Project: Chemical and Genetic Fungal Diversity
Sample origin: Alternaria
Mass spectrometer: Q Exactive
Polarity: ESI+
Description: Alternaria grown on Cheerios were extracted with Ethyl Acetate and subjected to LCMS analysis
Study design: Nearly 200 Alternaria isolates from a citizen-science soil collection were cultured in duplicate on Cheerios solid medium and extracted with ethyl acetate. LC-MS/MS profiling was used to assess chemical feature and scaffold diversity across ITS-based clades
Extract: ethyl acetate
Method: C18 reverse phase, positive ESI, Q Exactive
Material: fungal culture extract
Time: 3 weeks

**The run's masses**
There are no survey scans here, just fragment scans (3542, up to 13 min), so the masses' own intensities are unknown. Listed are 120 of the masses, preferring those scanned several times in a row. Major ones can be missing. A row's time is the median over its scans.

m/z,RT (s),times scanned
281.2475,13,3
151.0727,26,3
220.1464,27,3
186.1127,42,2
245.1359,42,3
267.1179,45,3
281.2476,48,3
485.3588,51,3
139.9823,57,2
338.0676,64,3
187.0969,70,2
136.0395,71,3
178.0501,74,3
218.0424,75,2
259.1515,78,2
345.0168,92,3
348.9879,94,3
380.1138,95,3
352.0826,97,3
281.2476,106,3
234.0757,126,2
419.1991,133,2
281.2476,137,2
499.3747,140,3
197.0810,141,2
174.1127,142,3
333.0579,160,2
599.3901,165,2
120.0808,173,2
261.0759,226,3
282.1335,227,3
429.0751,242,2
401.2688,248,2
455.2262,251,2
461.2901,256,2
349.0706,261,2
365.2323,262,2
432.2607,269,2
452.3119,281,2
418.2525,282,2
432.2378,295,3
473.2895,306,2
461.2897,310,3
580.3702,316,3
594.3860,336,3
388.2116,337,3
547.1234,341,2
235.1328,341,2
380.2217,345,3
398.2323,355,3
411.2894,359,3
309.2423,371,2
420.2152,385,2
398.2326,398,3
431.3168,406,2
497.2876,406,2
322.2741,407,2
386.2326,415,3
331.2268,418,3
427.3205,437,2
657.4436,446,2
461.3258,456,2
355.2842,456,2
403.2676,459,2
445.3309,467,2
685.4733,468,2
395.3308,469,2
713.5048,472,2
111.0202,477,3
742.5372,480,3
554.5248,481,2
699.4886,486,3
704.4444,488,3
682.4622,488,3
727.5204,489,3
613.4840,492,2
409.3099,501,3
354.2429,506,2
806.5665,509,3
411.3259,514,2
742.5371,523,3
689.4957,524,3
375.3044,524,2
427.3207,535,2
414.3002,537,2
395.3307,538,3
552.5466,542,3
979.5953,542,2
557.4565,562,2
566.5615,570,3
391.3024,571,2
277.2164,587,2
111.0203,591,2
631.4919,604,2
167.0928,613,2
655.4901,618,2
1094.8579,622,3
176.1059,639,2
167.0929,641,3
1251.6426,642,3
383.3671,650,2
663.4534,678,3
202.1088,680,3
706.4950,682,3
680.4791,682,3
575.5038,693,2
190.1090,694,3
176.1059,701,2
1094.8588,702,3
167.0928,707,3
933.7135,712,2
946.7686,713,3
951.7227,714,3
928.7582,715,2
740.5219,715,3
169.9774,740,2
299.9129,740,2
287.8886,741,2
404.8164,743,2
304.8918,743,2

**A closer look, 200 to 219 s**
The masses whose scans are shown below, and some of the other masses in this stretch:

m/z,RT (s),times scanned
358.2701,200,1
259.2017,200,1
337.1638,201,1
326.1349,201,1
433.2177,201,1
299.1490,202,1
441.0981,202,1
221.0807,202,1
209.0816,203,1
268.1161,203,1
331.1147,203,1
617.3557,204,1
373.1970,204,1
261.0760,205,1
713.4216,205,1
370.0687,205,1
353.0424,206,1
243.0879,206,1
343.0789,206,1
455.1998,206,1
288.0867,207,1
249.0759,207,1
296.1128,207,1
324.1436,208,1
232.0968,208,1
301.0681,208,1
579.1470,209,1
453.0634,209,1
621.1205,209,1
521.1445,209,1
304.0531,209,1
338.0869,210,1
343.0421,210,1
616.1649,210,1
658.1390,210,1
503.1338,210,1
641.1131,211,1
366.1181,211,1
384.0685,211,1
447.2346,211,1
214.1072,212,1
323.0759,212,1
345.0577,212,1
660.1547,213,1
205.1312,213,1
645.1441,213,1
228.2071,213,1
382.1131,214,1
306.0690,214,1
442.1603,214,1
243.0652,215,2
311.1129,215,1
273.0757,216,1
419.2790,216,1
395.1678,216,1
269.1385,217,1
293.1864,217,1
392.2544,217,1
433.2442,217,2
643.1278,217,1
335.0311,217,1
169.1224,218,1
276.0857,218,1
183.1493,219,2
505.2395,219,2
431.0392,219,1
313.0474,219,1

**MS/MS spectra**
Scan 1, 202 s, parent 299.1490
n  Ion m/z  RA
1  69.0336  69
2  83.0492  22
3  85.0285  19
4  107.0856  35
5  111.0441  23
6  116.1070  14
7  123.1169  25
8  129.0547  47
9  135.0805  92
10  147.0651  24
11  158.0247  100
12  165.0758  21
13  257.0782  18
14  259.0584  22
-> C15H23O6+; most likely C15H22O6 as [M+H]+. No structure assigned.
Peaks:
- 69.0336 = C4H5O+
- 83.0492 = C5H7O+
- 85.0285 = C4H5O2+
- 107.0856 = C8H11+ (C7H12O6 lost)
- 111.0441 = C6H7O2+ (C9H16O4 lost)
- 123.1169 = C9H15+ (C6H8O6 lost)
- 129.0547 = C6H9O3+ (C9H14O3 lost)
- 135.0805 = C9H11O+ (C6H12O5 lost)
- 147.0651 = C6H11O4+ (C9H12O2 lost)
- 165.0758 = C6H13O5+ (C9H10O lost)
Ranked candidates for C15H22O6 [M+H]+:
- Cc1ccc(C2OC(CO)C(O)C(C(O)CO)O2)cc1C 20%
- Cc1ccc(C2OCC(O)C(C(O)C(O)CO)O2)cc1C 5%
- other 75%

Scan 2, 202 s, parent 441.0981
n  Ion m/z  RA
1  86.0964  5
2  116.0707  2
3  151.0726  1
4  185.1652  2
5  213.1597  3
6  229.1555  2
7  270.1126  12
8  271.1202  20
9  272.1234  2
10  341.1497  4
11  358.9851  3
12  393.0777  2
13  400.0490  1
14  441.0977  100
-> Low-mass fragments fit 116.0707 C5H10NO2+, 86.0964 C5H12N+. Often a marker: 86.0964 (leucine or isoleucine immonium); isomers are possible. Ranked ion formulas (unconfirmed): C20H23Cl2N2O5+, score 0.31. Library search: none.

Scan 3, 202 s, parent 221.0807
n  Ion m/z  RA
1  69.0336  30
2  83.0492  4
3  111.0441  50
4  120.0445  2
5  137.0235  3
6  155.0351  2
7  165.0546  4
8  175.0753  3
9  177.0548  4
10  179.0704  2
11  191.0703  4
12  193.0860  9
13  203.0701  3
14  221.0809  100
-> The ion is C12H13O4+.
Peaks:
- 69.0336 = C4H5O+ (C8H8O3 lost)
- 83.0492 = C5H7O+ (C7H6O3 lost)
- 111.0441 = C6H7O2+ (C6H6O2 lost)
- 137.0235 = C7H5O3+ (C5H8O lost)
- 165.0546 = C9H9O3+ (C3H4O lost)
- 175.0753 = C11H11O2+ (CH2O2 lost)
- 177.0548 = C10H9O3+ (C2H4O lost)
- 179.0704 = C10H11O3+ (C2H2O lost)
- 191.0703 = C11H11O3+ (CH2O lost)
- 193.0860 = C11H13O3+ (CO lost)
- 203.0701 = C12H11O3+ (H2O lost)
- 221.0809 = C12H13O4+ precursor

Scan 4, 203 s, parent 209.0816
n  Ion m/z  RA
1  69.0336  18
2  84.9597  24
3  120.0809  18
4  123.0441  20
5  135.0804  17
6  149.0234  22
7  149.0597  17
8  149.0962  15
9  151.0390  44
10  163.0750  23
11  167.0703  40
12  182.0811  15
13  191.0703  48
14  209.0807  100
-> Mass differences fit H2O to 191.0703, C2H2O to 167.0703, CH2O2 to 163.0750, C2H4O2 to 149.0597. Low-mass fragments fit 149.0962 C10H13O+, 135.0804 C9H11O+, 123.0441 C7H7O2+, 69.0336 C4H5O+. Formula: undetermined. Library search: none.

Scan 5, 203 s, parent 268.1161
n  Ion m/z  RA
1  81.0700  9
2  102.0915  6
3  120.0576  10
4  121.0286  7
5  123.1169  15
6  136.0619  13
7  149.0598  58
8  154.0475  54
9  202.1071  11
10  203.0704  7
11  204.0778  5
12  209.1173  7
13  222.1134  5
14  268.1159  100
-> Low-mass fragments fit 136.0619 C5H6N5+, 123.1169 C9H15+, 102.0915 C5H12NO+, 81.0700 C6H9+. Often a marker: 136.0619 (protonated adenine); isomers are possible. Ranked ion formulas (unconfirmed): C11H19NNaO5+, score 0.13. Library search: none.

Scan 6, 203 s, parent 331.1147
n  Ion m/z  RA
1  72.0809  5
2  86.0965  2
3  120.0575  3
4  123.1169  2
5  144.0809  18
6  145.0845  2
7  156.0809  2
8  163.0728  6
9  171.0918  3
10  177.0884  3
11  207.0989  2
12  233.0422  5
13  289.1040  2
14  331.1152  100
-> Mass differences fit C2H2O to 289.1040. Low-mass fragments fit 171.0918 C11H11N2+, 156.0809 C11H10N+, 144.0809 C10H10N+, 123.1169 C9H15+, 86.0965 C5H12N+, 72.0809 C4H10N+. Ranked ion formulas (unconfirmed): C14H15N6O4+, score 0.37. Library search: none.

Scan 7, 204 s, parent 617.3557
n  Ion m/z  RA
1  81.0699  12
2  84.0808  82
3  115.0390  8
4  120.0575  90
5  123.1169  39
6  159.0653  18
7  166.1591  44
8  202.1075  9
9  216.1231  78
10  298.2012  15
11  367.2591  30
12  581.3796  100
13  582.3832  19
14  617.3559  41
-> Mass differences fit HCl to 581.3796. Low-mass fragments fit 166.1591 C11H20N+, 159.0653 C7H11O4+, 123.1169 C9H15+, 115.0390 C5H7O3+, 84.0808 C5H10N+, 81.0699 C6H9+. Often a marker: 84.0808 (lysine or pipecolate immonium); isomers are possible. Formula: undetermined. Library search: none.

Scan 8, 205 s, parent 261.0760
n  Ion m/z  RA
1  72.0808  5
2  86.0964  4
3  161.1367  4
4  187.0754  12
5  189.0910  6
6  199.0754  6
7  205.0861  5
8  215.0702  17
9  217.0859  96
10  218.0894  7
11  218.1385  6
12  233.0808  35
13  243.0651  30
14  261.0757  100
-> The ion is C14H13O5+.
Peaks:
- 187.0754 = C12H11O2+ (C2H2O3 lost)
- 189.0910 = C12H13O2+ (C2O3 lost)
- 199.0754 = C13H11O2+ (CH2O3 lost)
- 205.0861 = C12H13O3+ (C2O2 lost)
- 215.0702 = C13H11O3+ (CH2O2 lost)
- 217.0859 = C13H13O3+ (CO2 lost)
- 233.0808 = C13H13O4+ (CO lost)
- 243.0651 = C14H11O4+ (H2O lost)
- 261.0757 = C14H13O5+ precursor

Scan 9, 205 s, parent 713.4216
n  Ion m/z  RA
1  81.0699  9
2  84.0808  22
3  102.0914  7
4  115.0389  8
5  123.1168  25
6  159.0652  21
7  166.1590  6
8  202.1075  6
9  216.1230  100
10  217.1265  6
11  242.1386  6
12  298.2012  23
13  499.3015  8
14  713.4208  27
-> Best ion formula, uncertain: C36H61N2O12+.
Peaks:
- 81.0699 = C6H9+
- 84.0808 = C5H10N+
- 102.0914 = C5H12NO+
- 115.0389 = C5H7O3+
- 123.1168 = C9H15+
- 159.0652 = C7H11O4+
- 166.1590 = C11H20N+
- 202.1075 = C9H16NO4+
- 216.1230 = C10H18NO4+
- 242.1386 = C12H20NO4+
- 298.2012 = C16H28NO4+
- 499.3015 = C25H43N2O8+
- 713.4208 = C36H61N2O12+ precursor

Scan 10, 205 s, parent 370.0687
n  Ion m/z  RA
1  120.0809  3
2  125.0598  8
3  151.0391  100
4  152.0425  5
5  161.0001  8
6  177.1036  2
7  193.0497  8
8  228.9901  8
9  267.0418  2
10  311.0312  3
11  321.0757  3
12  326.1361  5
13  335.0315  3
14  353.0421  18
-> C16H17ClNO7+; most likely C16H13ClO7 as [M+NH4]+. No structure assigned.
Peaks:
- 125.0598 = C7H9O2+
- 151.0391 = C8H7O3+
- 161.0001 = C6H6ClO3+
- 193.0497 = C10H9O4+ (C6H8ClNO3 lost)
- 228.9901 = C9H6ClO5+ (C7H11NO2 lost)
- 353.0421 = C16H14ClO7+ (NH3 lost)

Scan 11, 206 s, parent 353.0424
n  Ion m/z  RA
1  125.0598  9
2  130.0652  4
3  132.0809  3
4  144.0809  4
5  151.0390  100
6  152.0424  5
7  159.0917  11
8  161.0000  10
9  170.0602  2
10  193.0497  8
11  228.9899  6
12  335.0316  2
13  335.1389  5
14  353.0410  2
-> Elutes with scan 10, and the two masses fit one molecule, C16H13ClO7, as [M+NH4]+ there and [M+H]+ here. That would make the ion C16H14ClO7+.
Peaks:
- 125.0598 = C7H9O2+
- 151.0390 = C8H7O3+
- 161.0000 = C6H6ClO3+ (C10H8O4 lost)
- 193.0497 = C10H9O4+ (C6H5ClO3 lost)
- 228.9899 = C9H6ClO5+ (C7H8O2 lost)
- 353.0410 = C16H14ClO7+ precursor

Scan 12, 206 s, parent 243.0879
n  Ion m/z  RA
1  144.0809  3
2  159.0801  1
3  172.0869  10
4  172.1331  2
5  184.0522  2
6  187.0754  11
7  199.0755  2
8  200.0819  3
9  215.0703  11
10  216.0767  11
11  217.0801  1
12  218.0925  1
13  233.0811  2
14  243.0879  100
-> Probably not a sample metabolite as such: calcium adduct ion, CaC8H20O4Na+.

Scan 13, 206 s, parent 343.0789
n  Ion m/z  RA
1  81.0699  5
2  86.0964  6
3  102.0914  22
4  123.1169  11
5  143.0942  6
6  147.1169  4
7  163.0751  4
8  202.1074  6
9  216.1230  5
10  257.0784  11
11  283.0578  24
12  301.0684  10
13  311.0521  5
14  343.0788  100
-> Mass differences fit CH4O to 311.0521, C2H2O to 301.0684, C2H4O2 to 283.0578, C3H2O3 to 257.0784. Low-mass fragments fit 123.1169 C9H15+, 102.0914 C5H12NO+, 86.0964 C5H12N+, 81.0699 C6H9+. Often a marker: 86.0964 (leucine or isoleucine immonium); isomers are possible. Ranked ion formulas (unconfirmed): C14H19N2O4S2+, score 0.08. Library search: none.

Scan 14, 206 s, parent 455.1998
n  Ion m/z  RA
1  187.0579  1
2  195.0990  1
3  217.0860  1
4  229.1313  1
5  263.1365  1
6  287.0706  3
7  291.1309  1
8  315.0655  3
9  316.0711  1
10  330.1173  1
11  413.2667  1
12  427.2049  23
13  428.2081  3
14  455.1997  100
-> Best ion formula, uncertain: C19H32N2NaO9+.
Peaks:
- 187.0579 = C6H12NaO5+
- 195.0990 = C9H16NaO3+
- 217.0860 = C13H13O3+
- 263.1365 = C12H20N2NaO3+ (C7H12O6 lost)
- 291.1309 = C13H20N2NaO4+ (C6H12O5 lost)
- 427.2049 = C18H32N2NaO8+ (CO lost)
- 455.1997 = C19H32N2NaO9+ precursor

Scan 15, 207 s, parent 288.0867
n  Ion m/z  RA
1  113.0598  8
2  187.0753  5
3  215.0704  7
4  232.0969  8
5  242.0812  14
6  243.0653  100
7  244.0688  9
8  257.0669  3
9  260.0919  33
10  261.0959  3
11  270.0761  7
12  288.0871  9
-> C15H14NO5+; most likely C15H13NO5 as [M+H]+. No structure assigned.
Peaks:
- 113.0598 = C6H9O2+ (C9H5NO3 lost)
- 187.0753 = C12H11O2+ (C3H3NO3 lost)
- 215.0704 = C13H11O3+ (C2H3NO2 lost)
- 232.0969 = C13H14NO3+ (C2O2 lost)
- 242.0812 = C14H12NO3+ (CH2O2 lost)
- 243.0653 = C14H11O4+ (CH3NO lost)
- 260.0919 = C14H14NO4+ (CO lost)
- 270.0761 = C15H12NO4+ (H2O lost)
- 288.0871 = C15H14NO5+ precursor

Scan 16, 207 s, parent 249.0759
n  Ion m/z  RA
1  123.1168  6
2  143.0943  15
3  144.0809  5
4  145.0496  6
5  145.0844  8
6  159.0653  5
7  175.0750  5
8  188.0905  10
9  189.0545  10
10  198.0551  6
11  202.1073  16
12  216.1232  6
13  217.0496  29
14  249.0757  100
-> Mass differences fit CH4O to 217.0496, C2H4O2 to 189.0545, C2H2O3 to 175.0750. Low-mass fragments fit 144.0809 C10H10N+. Formula: undetermined. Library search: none.

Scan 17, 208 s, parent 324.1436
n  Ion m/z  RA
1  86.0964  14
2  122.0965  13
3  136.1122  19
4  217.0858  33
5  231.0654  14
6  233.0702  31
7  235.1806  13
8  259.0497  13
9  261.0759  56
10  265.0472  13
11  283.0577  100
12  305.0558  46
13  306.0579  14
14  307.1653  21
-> Reads as metal adduct ion.

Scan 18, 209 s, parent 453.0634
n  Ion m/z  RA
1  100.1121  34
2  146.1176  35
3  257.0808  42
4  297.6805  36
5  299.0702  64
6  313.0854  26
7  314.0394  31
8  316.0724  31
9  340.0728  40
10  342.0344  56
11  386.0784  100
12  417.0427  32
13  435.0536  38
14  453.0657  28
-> C23H17O8S+; most likely C23H16O8S as [M+H]+. No structure assigned. This scan alone may not settle the call.
Peaks:
- 257.0808 = C15H13O4+ (C8H4O4S lost)
- 299.0702 = C20H11O3+ (C3H6O5S lost)
- 313.0854 = C21H13O3+ (C2H4O5S lost)
- 316.0724 = C20H12O4+•
- 340.0728 = C22H12O4+•
- 386.0784 = C23H14O6+•
- 417.0427 = C23H13O6S+ (2 H2O lost)
- 435.0536 = C23H15O7S+ (H2O lost)
- 453.0657 = C23H17O8S+ precursor

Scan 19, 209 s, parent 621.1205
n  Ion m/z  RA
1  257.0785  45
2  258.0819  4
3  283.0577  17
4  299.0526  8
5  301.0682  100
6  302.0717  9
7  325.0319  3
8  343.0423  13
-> Best ion formula, uncertain: C29H26NaO14+. Another ion of the same compound would help confirm this.
Peaks:
- 257.0785 = C13H14NaO4+
- 283.0577 = C14H12NaO5+
- 299.0526 = C14H12NaO6+
- 301.0682 = C14H14NaO6+
- 343.0423 = C15H12NaO8+

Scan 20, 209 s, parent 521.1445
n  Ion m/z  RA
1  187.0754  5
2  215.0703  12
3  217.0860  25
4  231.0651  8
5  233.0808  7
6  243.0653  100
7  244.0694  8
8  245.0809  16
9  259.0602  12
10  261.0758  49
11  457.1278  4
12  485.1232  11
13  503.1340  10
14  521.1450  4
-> Best ion formula, uncertain: C28H25O10+.
Peaks:
- 187.0754 = C12H11O2+
- 215.0703 = C13H11O3+
- 217.0860 = C13H13O3+
- 231.0651 = C13H11O4+
- 233.0808 = C13H13O4+
- 243.0653 = C14H11O4+
- 245.0809 = C14H13O4+
- 259.0602 = C14H11O5+
- 261.0758 = C14H13O5+
- 485.1232 = C28H21O8+ (2 H2O lost)
- 503.1340 = C28H23O9+ (H2O lost)
- 521.1450 = C28H25O10+ precursor

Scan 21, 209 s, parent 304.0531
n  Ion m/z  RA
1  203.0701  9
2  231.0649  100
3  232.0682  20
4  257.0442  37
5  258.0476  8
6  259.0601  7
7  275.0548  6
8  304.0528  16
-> Best ion formula, uncertain: C15H11O7+. The selected precursor is its M+1 isotope peak.

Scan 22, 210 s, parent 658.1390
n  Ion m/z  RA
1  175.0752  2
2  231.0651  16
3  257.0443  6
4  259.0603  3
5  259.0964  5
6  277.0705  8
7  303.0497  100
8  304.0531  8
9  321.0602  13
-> Best ion formula, uncertain: C30H28NO16+. Another ion of the same compound would help confirm this.
Peaks:
- 231.0651 = C13H11O4+
- 257.0443 = C14H9O5+
- 259.0964 = C15H15O4+
- 277.0705 = C14H13O6+
- 303.0497 = C15H11O7+
- 321.0602 = C15H13O8+

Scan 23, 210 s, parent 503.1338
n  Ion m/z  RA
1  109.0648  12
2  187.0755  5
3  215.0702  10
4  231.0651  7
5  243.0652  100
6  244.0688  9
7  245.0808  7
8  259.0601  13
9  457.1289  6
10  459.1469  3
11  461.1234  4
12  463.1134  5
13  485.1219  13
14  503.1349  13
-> C28H23O9+; most likely C28H22O9 as [M+H]+. No structure assigned.
Peaks:
- 109.0648 = C7H9O+
- 187.0755 = C12H11O2+
- 215.0702 = C13H11O3+
- 231.0651 = C13H11O4+
- 243.0652 = C14H11O4+
- 245.0808 = C14H13O4+
- 259.0601 = C14H11O5+
- 457.1289 = C27H21O7+ (CH2O2 lost)
- 461.1234 = C26H21O8+ (C2H2O lost)
- 485.1219 = C28H21O8+ (H2O lost)
- 503.1349 = C28H23O9+ precursor

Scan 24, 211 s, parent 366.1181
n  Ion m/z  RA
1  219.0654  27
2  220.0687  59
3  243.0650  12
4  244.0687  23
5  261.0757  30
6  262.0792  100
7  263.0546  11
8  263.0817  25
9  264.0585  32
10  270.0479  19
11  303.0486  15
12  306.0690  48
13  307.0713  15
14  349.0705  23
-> Best ion formula, uncertain: C17H20NO8+. This scan alone may not settle the call. Much of the strong signal is not assigned to this ion.

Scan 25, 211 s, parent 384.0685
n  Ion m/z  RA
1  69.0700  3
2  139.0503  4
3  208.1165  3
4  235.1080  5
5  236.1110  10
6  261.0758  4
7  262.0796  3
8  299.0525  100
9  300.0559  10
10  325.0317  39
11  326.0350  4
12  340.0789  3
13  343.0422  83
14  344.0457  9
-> Best ion formula, uncertain: C17H15NNaO8+. Another ion of the same compound would help confirm this.
Peaks:
- 299.0525 = C14H12NaO6+ (C3H3NO2 lost)
- 325.0317 = C15H10NaO7+ (C2H5NO lost)
- 343.0422 = C15H12NaO8+ (C2H3N lost)

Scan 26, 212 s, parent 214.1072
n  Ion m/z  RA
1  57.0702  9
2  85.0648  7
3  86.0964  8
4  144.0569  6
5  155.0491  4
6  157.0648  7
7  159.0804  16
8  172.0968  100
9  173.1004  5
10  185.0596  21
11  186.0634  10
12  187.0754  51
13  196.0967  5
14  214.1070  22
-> C10H16NO4+; most likely C10H15NO4 as [M+H]+. No structure assigned. This scan alone may not settle the call.
Peaks:
- 57.0702 = C4H9+ (C6H7NO4 lost)
- 85.0648 = C5H9O+ (C5H7NO3 lost)
- 86.0964 = C5H12N+ (C5H4O4 lost)
- 172.0968 = C8H14NO3+ (C2H2O lost)
- 196.0967 = C10H14NO3+ (H2O lost)
- 214.1070 = C10H16NO4+ precursor

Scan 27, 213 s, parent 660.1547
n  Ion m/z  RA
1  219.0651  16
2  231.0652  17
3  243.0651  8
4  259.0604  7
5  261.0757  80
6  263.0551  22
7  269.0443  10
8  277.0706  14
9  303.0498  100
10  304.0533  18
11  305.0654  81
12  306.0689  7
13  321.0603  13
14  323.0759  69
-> Best ion formula, uncertain: C30H30NO16+. Another ion of the same compound would help confirm this.
Peaks:
- 219.0651 = C12H11O4+
- 231.0652 = C13H11O4+
- 243.0651 = C14H11O4+
- 259.0604 = C14H11O5+
- 261.0757 = C14H13O5+
- 263.0551 = C13H11O6+
- 269.0443 = C15H9O5+
- 277.0706 = C14H13O6+
- 303.0498 = C15H11O7+
- 305.0654 = C15H13O7+
- 321.0603 = C15H13O8+
- 323.0759 = C15H15O8+

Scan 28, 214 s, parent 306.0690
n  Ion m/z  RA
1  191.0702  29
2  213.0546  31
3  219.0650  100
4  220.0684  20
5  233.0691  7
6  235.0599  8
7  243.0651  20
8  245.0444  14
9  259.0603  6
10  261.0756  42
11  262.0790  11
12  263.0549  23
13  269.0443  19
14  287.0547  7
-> C15H13O7+; most likely C15H12O7 as [M+H]+. No structure assigned. The selected precursor is its M+1 isotope peak.

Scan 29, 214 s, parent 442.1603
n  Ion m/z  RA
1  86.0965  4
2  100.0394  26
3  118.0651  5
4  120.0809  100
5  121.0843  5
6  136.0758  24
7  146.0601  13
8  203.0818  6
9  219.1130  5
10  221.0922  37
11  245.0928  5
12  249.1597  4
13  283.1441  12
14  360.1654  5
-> Ranked ion formulas (unconfirmed): C22H24N3O7+, score 0.56. Top candidate: [M+H]+ of C22H23N3O7. Assuming C22H24N3O7+: fragments: 283.1441 C17H19N2O2+, 245.0928 C13H13N2O3+, 221.0922 C11H13N2O3+, 219.1130 C12H15N2O2+, 203.0818 C11H11N2O2+, 146.0601 C9H8NO+, 136.0758 C8H10NO+, 120.0809 C8H10N+, 118.0651 C8H8N+, 100.0394 C4H6NO2+, 86.0965 C5H12N+. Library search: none.

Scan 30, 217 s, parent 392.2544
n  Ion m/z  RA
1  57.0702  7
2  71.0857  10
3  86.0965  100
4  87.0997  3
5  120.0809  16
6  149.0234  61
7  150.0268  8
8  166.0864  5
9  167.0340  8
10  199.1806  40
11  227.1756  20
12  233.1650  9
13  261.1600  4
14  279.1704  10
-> [M+H]+ of C21H33N3O4; a weak lead is Leu-Leu-Phe, CC(C)CC(N)C(=O)NC(CC(C)C)C(=O)NC(Cc1ccccc1)C(=O)O or something close to it. Likely class: Polypeptides.
Peaks:
- 57.0702 = C4H9+
- 71.0857 = C5H11+
- 86.0965 = C5H12N+
- 120.0809 = C8H10N+
- 149.0234 = C8H5O3+
- 166.0864 = C9H12NO2+
- 167.0340 = C8H7O4+
- 199.1806 = C11H23N2O+ (C10H11NO3 lost)
- 227.1756 = C12H23N2O2+ (C9H11NO2 lost)
- 233.1650 = C14H21N2O+ (C7H13NO3 lost)
- 279.1704 = C15H23N2O3+ (C6H11NO lost)
Ranked candidates for C21H33N3O4 [M+H]+:
- Leu-Leu-Phe, CC(C)CC(N)C(=O)NC(CC(C)C)C(=O)NC(Cc1ccccc1)C(=O)O 23%
- Leu-Ile-Phe, CCC(C)C(NC(=O)C(N)CC(C)C)C(=O)NC(Cc1ccccc1)C(=O)O 10%
- Ile-Leu-Phe, CCC(C)C(N)C(=O)NC(CC(C)C)C(=O)NC(Cc1ccccc1)C(=O)O 6%
- Ile-Ile-Phe, CCC(C)C(N)C(=O)NC(C(=O)NC(Cc1ccccc1)C(=O)O)C(C)CC 6%
- other 55%

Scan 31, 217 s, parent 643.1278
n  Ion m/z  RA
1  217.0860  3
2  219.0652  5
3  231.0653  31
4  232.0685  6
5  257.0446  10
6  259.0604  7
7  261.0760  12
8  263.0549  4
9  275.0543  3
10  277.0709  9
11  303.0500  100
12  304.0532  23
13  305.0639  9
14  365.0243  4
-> C30H27O16+; most likely C30H26O16 as [M+H]+. No structure assigned.
Peaks:
- 219.0652 = C12H11O4+
- 231.0653 = C13H11O4+
- 257.0446 = C14H9O5+
- 259.0604 = C14H11O5+
- 261.0760 = C14H13O5+
- 277.0709 = C14H13O6+
- 303.0500 = C15H11O7+

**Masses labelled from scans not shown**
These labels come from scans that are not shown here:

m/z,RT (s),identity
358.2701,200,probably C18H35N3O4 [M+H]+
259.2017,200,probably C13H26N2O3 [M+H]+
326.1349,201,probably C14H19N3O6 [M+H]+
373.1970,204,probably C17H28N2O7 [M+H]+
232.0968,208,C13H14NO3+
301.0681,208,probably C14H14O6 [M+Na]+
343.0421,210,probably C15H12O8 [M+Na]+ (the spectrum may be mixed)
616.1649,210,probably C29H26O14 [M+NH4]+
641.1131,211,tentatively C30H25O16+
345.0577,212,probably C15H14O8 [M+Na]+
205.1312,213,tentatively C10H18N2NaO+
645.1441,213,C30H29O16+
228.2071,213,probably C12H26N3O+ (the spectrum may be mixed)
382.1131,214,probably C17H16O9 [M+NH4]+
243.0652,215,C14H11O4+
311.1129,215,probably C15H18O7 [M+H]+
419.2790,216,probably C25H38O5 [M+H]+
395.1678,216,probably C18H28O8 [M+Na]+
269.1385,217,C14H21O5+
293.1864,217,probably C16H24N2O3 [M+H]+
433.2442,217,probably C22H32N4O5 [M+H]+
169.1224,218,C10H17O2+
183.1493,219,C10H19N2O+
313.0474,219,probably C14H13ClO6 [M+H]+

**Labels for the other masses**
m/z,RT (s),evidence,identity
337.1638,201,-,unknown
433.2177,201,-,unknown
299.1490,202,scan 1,probably C15H22O6 [M+H]+
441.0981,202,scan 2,unknown
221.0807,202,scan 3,C12H13O4+
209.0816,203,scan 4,unknown
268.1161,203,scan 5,unknown
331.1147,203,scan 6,unknown
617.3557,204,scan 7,unknown
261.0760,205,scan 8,C14H13O5+
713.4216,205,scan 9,tentatively C36H61N2O12+
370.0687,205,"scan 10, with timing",probably [M+NH4]+ of the molecule that gives 353.0424 (C16H13ClO7)
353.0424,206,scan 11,probably C16H13ClO7 [M+H]+
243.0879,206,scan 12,probably a calcium adduct ion
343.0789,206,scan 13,unknown
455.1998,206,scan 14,tentatively C19H32N2NaO9+
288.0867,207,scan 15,probably C15H13NO5 [M+H]+
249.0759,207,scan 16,unknown
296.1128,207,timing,probably [M+NH4]+ of the molecule that gives 301.0681 (C14H14O6)
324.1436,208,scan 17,probably a metal adduct ion
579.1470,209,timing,probably [2M+Na]+ of the molecule that gives 301.0681 (C14H14O6)
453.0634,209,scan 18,probably C23H16O8S [M+H]+
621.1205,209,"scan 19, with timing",probably [M+Na]+ of the molecule that gives 616.1649 (C29H26O14)
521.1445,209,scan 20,tentatively C28H25O10+
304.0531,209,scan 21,perhaps an isotope peak of C15H11O7+
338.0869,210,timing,probably [M+NH4]+ of the molecule that gives 343.0421 (C15H12O8)
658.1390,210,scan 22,tentatively C30H28NO16+
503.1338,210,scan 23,probably C28H22O9 [M+H]+
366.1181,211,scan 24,tentatively C17H20NO8+ (the spectrum may be mixed)
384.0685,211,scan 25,tentatively C17H15NNaO8+
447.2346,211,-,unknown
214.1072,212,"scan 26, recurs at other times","probably C10H15NO4 [M+H]+ (perhaps background, or a peak's tail)"
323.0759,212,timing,probably [M+H]+ of the molecule that gives 345.0577 (C15H14O8)
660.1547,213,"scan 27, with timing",probably [M+NH4]+ of the molecule that gives 643.1278 (C30H26O16)
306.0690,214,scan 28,perhaps an isotope peak of C15H13O7+
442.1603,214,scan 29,unknown
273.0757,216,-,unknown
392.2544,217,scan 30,"tentatively Leu-Leu-Phe or an isomer, C21H33N3O4 [M+H]+"
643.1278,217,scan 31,probably C30H26O16 [M+H]+
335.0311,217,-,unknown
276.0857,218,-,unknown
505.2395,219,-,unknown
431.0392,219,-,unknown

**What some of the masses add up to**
- At 206 s, 2 masses probably come from one molecule, C16H13ClO7: 353.0424 [M+H]+ and 370.0687 [M+NH4]+.
- At 208 s, 3 masses probably come from one molecule, C14H14O6: 301.0681 [M+Na]+, 296.1128 [M+NH4]+ and 579.1470 [2M+Na]+.
- At 210 s, 2 masses probably come from one molecule, C15H12O8: 343.0421 [M+Na]+ and 338.0869 [M+NH4]+.
- At 210 s, 2 masses probably come from one molecule, C29H26O14: 616.1649 [M+NH4]+ and 621.1205 [M+Na]+.
- At 212 s, 2 masses probably come from one molecule, C15H14O8: 345.0577 [M+Na]+ and 323.0759 [M+H]+.
- At 217 s, 2 masses probably come from one molecule, C30H26O16: 643.1278 [M+H]+ and 660.1547 [M+NH4]+.